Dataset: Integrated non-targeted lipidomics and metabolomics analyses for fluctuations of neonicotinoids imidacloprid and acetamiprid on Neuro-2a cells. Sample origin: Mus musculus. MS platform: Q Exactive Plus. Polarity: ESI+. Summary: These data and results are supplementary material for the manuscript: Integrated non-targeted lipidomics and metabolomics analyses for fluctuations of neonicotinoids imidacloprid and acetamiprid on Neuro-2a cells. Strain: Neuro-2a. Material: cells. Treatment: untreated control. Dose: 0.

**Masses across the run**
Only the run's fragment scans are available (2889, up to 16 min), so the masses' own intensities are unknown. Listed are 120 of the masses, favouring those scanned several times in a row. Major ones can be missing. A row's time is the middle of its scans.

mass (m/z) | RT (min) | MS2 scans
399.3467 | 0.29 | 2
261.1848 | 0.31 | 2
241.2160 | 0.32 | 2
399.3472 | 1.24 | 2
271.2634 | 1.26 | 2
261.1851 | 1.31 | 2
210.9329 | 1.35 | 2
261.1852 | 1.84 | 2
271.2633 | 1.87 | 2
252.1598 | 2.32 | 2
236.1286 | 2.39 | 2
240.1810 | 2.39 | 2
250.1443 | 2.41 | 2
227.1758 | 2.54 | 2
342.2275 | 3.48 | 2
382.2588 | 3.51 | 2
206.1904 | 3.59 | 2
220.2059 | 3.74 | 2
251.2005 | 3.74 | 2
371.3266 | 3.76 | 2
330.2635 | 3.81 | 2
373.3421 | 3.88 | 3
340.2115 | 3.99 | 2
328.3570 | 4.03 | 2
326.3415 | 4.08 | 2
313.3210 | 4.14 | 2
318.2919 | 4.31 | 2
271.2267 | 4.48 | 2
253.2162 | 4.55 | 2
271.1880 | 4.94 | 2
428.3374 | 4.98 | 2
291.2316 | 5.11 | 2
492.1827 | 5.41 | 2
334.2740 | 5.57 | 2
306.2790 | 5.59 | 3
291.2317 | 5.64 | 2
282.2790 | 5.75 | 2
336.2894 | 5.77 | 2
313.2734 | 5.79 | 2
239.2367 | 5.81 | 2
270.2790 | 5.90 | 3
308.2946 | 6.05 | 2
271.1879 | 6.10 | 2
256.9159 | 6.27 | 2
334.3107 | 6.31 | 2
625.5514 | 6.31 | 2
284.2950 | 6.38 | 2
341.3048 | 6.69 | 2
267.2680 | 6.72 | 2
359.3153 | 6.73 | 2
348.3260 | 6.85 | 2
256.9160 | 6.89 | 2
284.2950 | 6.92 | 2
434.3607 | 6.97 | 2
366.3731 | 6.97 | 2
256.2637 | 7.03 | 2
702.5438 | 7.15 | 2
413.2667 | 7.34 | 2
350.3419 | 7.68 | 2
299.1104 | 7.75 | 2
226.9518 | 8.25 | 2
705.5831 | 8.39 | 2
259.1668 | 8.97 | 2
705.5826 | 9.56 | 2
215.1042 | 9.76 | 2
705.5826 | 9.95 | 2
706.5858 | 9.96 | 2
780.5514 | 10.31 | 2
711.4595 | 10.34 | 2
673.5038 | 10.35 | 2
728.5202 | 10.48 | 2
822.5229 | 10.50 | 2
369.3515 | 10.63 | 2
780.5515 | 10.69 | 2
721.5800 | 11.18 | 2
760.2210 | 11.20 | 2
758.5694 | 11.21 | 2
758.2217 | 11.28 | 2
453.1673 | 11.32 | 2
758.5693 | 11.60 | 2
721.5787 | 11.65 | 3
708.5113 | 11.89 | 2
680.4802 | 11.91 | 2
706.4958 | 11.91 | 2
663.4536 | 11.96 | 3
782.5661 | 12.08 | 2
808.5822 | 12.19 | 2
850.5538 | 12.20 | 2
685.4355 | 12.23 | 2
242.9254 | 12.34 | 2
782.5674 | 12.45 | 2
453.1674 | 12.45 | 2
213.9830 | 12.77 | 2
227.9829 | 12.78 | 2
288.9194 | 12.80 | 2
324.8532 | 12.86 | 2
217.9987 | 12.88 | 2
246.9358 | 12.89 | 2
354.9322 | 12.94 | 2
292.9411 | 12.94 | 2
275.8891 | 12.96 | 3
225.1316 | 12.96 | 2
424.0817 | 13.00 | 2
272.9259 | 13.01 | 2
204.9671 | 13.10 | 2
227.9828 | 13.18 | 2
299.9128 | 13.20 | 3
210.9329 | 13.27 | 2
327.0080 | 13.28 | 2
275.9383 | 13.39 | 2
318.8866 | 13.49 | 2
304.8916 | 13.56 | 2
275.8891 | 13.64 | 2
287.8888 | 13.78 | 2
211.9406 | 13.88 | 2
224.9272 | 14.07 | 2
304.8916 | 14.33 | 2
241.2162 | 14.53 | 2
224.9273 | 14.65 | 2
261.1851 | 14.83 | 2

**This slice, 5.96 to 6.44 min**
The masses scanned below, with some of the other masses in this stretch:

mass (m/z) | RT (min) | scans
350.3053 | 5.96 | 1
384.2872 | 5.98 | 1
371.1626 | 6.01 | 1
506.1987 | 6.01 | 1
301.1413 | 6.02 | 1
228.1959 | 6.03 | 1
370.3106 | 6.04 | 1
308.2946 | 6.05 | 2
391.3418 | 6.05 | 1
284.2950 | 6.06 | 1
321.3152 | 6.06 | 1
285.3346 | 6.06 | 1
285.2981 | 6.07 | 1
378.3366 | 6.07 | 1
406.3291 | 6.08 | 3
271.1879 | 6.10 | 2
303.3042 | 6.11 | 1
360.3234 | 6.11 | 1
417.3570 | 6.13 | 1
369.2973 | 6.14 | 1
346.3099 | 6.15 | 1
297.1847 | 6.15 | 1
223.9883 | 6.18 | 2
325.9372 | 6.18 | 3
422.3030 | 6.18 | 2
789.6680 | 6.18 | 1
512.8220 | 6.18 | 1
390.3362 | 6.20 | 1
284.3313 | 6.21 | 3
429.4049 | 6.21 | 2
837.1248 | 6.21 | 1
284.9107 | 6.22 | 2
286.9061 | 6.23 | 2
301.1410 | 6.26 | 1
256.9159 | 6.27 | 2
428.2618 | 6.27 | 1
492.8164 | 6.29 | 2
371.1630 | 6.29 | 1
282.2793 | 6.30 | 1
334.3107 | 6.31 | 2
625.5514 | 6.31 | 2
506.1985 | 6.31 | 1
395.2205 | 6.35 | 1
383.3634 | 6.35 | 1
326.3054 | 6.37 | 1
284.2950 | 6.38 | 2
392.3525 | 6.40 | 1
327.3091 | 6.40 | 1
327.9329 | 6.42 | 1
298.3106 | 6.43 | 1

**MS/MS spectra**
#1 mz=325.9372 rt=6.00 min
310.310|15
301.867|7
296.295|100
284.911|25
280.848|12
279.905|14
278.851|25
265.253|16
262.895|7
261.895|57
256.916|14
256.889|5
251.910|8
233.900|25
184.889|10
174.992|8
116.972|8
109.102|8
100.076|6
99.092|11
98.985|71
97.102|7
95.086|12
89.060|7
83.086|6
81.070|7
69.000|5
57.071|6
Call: Reads as inorganic or metal-containing ion. (p = 0.80)

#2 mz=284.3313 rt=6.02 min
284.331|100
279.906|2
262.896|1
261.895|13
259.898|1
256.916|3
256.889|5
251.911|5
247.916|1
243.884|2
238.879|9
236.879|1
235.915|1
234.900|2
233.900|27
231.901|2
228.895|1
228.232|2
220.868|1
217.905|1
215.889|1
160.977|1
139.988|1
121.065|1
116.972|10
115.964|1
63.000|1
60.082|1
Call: Reads as inorganic or metal-containing ion. (p = 0.80)

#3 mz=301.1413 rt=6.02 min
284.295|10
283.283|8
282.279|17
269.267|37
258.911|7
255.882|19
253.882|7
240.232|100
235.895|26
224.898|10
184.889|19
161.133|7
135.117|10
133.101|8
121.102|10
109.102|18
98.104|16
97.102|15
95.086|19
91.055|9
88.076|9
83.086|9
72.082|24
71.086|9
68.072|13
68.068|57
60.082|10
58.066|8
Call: By mass alone: 161.133 C12H17+, 135.117 C10H15+, 133.101 C10H13+, 121.102 C9H13+, 109.102 C8H13+, 97.102 C7H13+, 95.086 C7H11+, 91.055 C7H7+, 88.076 C4H10NO+, 83.086 C6H11+, 72.082 C4H10N+, 71.086 C5H11+, 60.082 C3H10N+, 58.066 C3H8N+.

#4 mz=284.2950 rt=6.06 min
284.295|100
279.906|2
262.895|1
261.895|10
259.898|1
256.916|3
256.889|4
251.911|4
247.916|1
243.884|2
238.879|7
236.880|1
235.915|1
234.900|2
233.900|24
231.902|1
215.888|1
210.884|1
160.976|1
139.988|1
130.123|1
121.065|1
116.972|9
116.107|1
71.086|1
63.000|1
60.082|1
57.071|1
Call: Reads as inorganic or metal-containing ion. (p = 0.80)

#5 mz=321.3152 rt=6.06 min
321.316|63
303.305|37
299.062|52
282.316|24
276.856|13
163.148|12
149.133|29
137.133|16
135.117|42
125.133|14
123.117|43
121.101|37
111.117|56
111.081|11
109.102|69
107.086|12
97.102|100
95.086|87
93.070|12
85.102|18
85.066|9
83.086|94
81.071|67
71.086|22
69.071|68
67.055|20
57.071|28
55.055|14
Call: Ion formula C22H41O+; adduct and structure open. A better scan would help confirm this. (p = 0.96).
Assigned peaks: m/z 55.055 C4H7+; m/z 57.071 C4H9+; m/z 67.055 C5H7+; m/z 69.071 C5H9+; m/z 71.086 C5H11+; m/z 81.071 C6H9+; m/z 83.086 C6H11+; m/z 85.066 C5H9O+; m/z 85.102 C6H13+; m/z 93.070 C7H9+; m/z 95.086 C7H11+; m/z 97.102 C7H13+; m/z 107.086 C8H11+; m/z 109.102 C8H13+; m/z 111.081 C7H11O+; m/z 111.117 C8H15+; m/z 121.101 C9H13+; m/z 123.117 C9H15+; m/z 125.133 C9H17+; m/z 135.117 C10H15+; m/z 137.133 C10H17+; m/z 149.133 C11H17+; m/z 163.148 C12H19+; m/z 303.305 C22H39+ (loss of H2O); m/z 321.316 C22H41O+ precursor

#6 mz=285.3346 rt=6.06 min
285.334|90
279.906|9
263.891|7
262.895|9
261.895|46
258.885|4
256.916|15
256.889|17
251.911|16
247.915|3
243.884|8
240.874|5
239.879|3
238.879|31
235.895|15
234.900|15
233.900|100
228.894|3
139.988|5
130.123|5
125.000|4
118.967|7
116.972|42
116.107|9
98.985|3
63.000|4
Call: Reads as inorganic or metal-containing ion. (p = 0.80)

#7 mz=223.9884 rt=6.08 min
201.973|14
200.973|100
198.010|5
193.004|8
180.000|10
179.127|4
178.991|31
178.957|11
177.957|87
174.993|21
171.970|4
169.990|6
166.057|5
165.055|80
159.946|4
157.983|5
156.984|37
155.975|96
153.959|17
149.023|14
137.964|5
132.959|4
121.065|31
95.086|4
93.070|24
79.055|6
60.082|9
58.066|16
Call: Reads as inorganic or metal-containing ion. A better scan would help confirm this. (p = 0.78)

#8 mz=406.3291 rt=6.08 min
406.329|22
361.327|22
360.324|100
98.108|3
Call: C23H45NNaO3+; most likely C23H45NO3 as [M+Na]+. No structure assigned. (p = 0.71).
Assigned peaks: m/z 360.324 C22H43NNaO+ (loss of CH2O2); m/z 406.329 C23H45NNaO3+ precursor
Structure candidates for C23H45NO3 [M+Na]+, most likely first: Serinolamide A, CCCCCCCCCCCCCC=CCCC(=O)N(C)C(CO)COC 26%; 11-(dodecanoylamino)undecanoic acid, CCCCCCCCCCCC(=O)NCCCCCCCCCCC(=O)O 4%; none of these 70%

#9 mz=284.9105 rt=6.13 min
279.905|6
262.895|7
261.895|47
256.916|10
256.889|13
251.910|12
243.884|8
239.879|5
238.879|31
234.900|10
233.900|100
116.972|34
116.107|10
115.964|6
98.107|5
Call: Reads as inorganic or metal-containing ion. (p = 0.80)

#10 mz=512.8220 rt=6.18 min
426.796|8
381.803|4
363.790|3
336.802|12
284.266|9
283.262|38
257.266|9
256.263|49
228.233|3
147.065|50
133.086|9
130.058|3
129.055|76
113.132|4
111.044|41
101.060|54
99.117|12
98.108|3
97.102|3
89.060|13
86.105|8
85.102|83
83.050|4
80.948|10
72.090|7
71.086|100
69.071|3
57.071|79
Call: By mass alone: 129.055 C6H9O3+, 111.044 C6H7O2+, 101.060 C5H9O2+, 99.117 C7H15+, 89.060 C4H9O2+, 85.102 C6H13+, 71.086 C5H11+.

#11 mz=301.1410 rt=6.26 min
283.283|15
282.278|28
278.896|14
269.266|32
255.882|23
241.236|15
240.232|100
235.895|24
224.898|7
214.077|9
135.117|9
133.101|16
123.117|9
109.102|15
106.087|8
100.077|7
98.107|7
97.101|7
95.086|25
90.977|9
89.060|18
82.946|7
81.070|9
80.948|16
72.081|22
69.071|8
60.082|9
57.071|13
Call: Tentative composition C16H22NaO4+.

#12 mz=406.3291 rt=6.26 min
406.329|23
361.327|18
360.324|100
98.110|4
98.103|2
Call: C23H45NNaO3+; most likely C23H45NO3 as [M+Na]+. No structure assigned. (p = 0.71).
Assigned peaks: m/z 360.324 C22H43NNaO+ (loss of CH2O2); m/z 406.329 C23H45NNaO3+ precursor
Structure candidates for C23H45NO3 [M+Na]+, most likely first: Serinolamide A, CCCCCCCCCCCCCC=CCCC(=O)N(C)C(CO)COC 26%; 11-(dodecanoylamino)undecanoic acid, CCCCCCCCCCCC(=O)NCCCCCCCCCCC(=O)O 4%; none of these 70%

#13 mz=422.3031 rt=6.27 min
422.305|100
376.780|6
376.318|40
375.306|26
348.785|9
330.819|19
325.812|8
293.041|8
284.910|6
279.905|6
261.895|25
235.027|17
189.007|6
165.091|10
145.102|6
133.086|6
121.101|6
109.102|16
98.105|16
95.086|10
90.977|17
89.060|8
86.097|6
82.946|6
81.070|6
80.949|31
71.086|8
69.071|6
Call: Ion formula C23H45KNO3+; adduct and structure open. Another ion of the same compound would help confirm this.

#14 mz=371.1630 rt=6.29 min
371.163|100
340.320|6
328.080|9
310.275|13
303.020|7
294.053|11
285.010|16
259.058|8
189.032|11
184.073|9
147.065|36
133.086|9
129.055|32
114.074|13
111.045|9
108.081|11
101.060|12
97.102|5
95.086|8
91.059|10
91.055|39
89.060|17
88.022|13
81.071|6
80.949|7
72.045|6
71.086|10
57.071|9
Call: Probably not a sample metabolite as such: magnesium adduct ion, MgC12H29NO10+. (p = 0.53)

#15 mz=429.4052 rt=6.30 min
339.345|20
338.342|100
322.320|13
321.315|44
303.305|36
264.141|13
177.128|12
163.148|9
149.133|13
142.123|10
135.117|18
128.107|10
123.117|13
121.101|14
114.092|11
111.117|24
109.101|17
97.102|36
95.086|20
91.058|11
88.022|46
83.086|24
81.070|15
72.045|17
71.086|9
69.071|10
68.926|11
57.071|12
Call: Tentative composition C25H53N2O3+. A better scan would help confirm this. (p = 0.76).
Assigned peaks: m/z 57.071 C4H9+; m/z 69.071 C5H9+; m/z 71.086 C5H11+; m/z 72.045 C3H6NO+; m/z 81.070 C6H9+; m/z 83.086 C6H11+; m/z 95.086 C7H11+; m/z 97.102 C7H13+; m/z 109.101 C8H13+; m/z 111.117 C8H15+; m/z 114.092 C6H12NO+; m/z 121.101 C9H13+; m/z 123.117 C9H15+; m/z 128.107 C7H14NO+; m/z 135.117 C10H15+; m/z 142.123 C8H16NO+; m/z 149.133 C11H17+; m/z 163.148 C12H19+; m/z 177.128 C12H17O+; m/z 303.305 C22H39+; m/z 321.315 C22H41O+; m/z 338.342 C22H44NO+ (loss of C3H9NO2)

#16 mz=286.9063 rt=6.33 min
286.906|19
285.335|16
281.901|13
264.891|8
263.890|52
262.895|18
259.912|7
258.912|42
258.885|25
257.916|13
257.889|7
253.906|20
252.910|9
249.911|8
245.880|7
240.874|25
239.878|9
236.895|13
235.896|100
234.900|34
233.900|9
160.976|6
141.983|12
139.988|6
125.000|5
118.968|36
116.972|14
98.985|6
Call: Reads as inorganic or metal-containing ion. (p = 0.80)

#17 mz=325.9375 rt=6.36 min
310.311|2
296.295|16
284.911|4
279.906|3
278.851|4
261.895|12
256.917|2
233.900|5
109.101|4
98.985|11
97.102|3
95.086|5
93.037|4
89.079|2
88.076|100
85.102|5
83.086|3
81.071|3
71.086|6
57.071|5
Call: Reads as inorganic or metal-containing ion. A better scan would help confirm this. (p = 0.78)

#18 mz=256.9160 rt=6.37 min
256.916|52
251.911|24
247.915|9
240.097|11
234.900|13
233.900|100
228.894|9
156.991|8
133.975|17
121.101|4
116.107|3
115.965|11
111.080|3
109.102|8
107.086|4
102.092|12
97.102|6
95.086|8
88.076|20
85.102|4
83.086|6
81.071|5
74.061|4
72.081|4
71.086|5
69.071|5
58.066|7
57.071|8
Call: Unknown.

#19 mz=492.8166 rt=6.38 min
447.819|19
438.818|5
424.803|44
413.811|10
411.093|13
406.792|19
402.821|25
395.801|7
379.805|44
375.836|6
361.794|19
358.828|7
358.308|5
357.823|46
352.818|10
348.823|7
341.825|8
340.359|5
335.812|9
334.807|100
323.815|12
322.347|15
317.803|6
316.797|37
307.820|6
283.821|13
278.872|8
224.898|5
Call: Reads as inorganic or metal-containing ion. (p = 0.80)

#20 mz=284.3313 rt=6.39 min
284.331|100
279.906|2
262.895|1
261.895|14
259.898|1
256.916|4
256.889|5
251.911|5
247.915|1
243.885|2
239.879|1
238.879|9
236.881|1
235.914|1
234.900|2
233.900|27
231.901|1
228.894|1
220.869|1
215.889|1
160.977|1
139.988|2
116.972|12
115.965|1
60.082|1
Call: Reads as inorganic or metal-containing ion. (p = 0.80)

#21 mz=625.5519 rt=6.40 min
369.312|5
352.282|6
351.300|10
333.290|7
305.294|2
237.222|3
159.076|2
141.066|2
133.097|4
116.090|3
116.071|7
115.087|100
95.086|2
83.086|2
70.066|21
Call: [M+H]+ of C37H72N2O5; a weak lead is CCCCCCCCCCCCCCCC(=O)OC(CCCCCCCCCCCCC)CC(=O)NC(CCCN)C(=O)O or something close to it. (p = 0.52). Likely class: Carboxylic acids and derivatives.
Assigned peaks: m/z 70.066 C4H8N+; m/z 115.087 C5H11N2O+; m/z 116.071 C5H10NO2+; m/z 333.290 C21H37N2O+; m/z 351.300 C21H39N2O2+; m/z 369.312 C21H41N2O3+
Structure candidates for C37H72N2O5 [M+H]+, most likely first: CCCCCCCCCCCCCCCC(=O)OC(CCCCCCCCCCCCC)CC(=O)NC(CCCN)C(=O)O 42%; CCCCCCCCCCCCCCCC(=O)OC(CCCCCCCC)CCCCCCC(=O)NC(CCCN)C(=O)O 4%; none of these 54%

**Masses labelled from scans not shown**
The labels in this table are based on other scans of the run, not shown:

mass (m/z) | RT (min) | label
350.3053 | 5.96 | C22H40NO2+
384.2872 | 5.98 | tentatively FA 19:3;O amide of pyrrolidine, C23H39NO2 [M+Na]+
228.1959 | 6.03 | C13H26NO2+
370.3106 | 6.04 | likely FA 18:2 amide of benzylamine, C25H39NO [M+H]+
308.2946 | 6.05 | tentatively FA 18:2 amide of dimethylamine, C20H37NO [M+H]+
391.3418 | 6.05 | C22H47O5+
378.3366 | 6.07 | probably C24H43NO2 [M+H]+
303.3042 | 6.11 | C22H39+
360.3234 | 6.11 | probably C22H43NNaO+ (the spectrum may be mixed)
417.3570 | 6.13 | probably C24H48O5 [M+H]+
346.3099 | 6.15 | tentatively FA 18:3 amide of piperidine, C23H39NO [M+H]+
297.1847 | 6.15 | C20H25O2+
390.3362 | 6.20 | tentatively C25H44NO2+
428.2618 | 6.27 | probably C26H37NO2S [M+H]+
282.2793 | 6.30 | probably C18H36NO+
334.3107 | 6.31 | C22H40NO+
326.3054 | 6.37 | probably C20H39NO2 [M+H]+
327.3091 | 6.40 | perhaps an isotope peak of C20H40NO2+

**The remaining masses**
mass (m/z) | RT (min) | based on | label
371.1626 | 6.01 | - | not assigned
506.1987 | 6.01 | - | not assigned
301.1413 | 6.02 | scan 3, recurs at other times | not assigned (perhaps background, or a peak's tail)
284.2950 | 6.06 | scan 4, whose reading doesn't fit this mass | not assigned
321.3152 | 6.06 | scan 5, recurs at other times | probably C22H41O+ (perhaps background, or a peak's tail)
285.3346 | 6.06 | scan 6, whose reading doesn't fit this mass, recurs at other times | not assigned (perhaps background, or a peak's tail)
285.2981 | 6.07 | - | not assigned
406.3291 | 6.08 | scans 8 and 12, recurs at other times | probably C23H45NO3 [M+Na]+ (perhaps background, or a peak's tail)
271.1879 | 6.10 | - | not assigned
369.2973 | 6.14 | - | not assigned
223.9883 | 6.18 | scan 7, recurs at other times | probably an inorganic or metal-containing ion (perhaps background, or a peak's tail)
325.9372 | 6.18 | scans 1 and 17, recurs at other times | probably an inorganic or metal-containing ion (perhaps background, or a peak's tail)
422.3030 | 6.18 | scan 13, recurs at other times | probably C23H45KNO3+ (perhaps background, or a peak's tail)
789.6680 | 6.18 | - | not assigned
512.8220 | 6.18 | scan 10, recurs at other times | not assigned (perhaps background, or a peak's tail)
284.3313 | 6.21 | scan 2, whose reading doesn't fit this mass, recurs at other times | not assigned (perhaps background, or a peak's tail)
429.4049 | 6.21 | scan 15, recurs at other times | tentatively C25H53N2O3+ (perhaps background, or a peak's tail)
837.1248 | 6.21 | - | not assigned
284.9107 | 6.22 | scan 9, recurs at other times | probably an inorganic or metal-containing ion (perhaps background, or a peak's tail)
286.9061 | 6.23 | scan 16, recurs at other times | probably an inorganic or metal-containing ion (perhaps background, or a peak's tail)
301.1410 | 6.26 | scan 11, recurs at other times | tentatively C16H22NaO4+ (perhaps background, or a peak's tail)
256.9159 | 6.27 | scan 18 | not assigned
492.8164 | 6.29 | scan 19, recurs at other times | probably an inorganic or metal-containing ion (perhaps background, or a peak's tail)
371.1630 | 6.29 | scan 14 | probably a magnesium adduct ion
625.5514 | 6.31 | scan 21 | tentatively CCCCCCCCCCCCCCCC(=O)OC(CCCCCCCCCCCCC)CC(=O)NC(CCCN)C(=O)O or an isomer, C37H72N2O5 [M+H]+
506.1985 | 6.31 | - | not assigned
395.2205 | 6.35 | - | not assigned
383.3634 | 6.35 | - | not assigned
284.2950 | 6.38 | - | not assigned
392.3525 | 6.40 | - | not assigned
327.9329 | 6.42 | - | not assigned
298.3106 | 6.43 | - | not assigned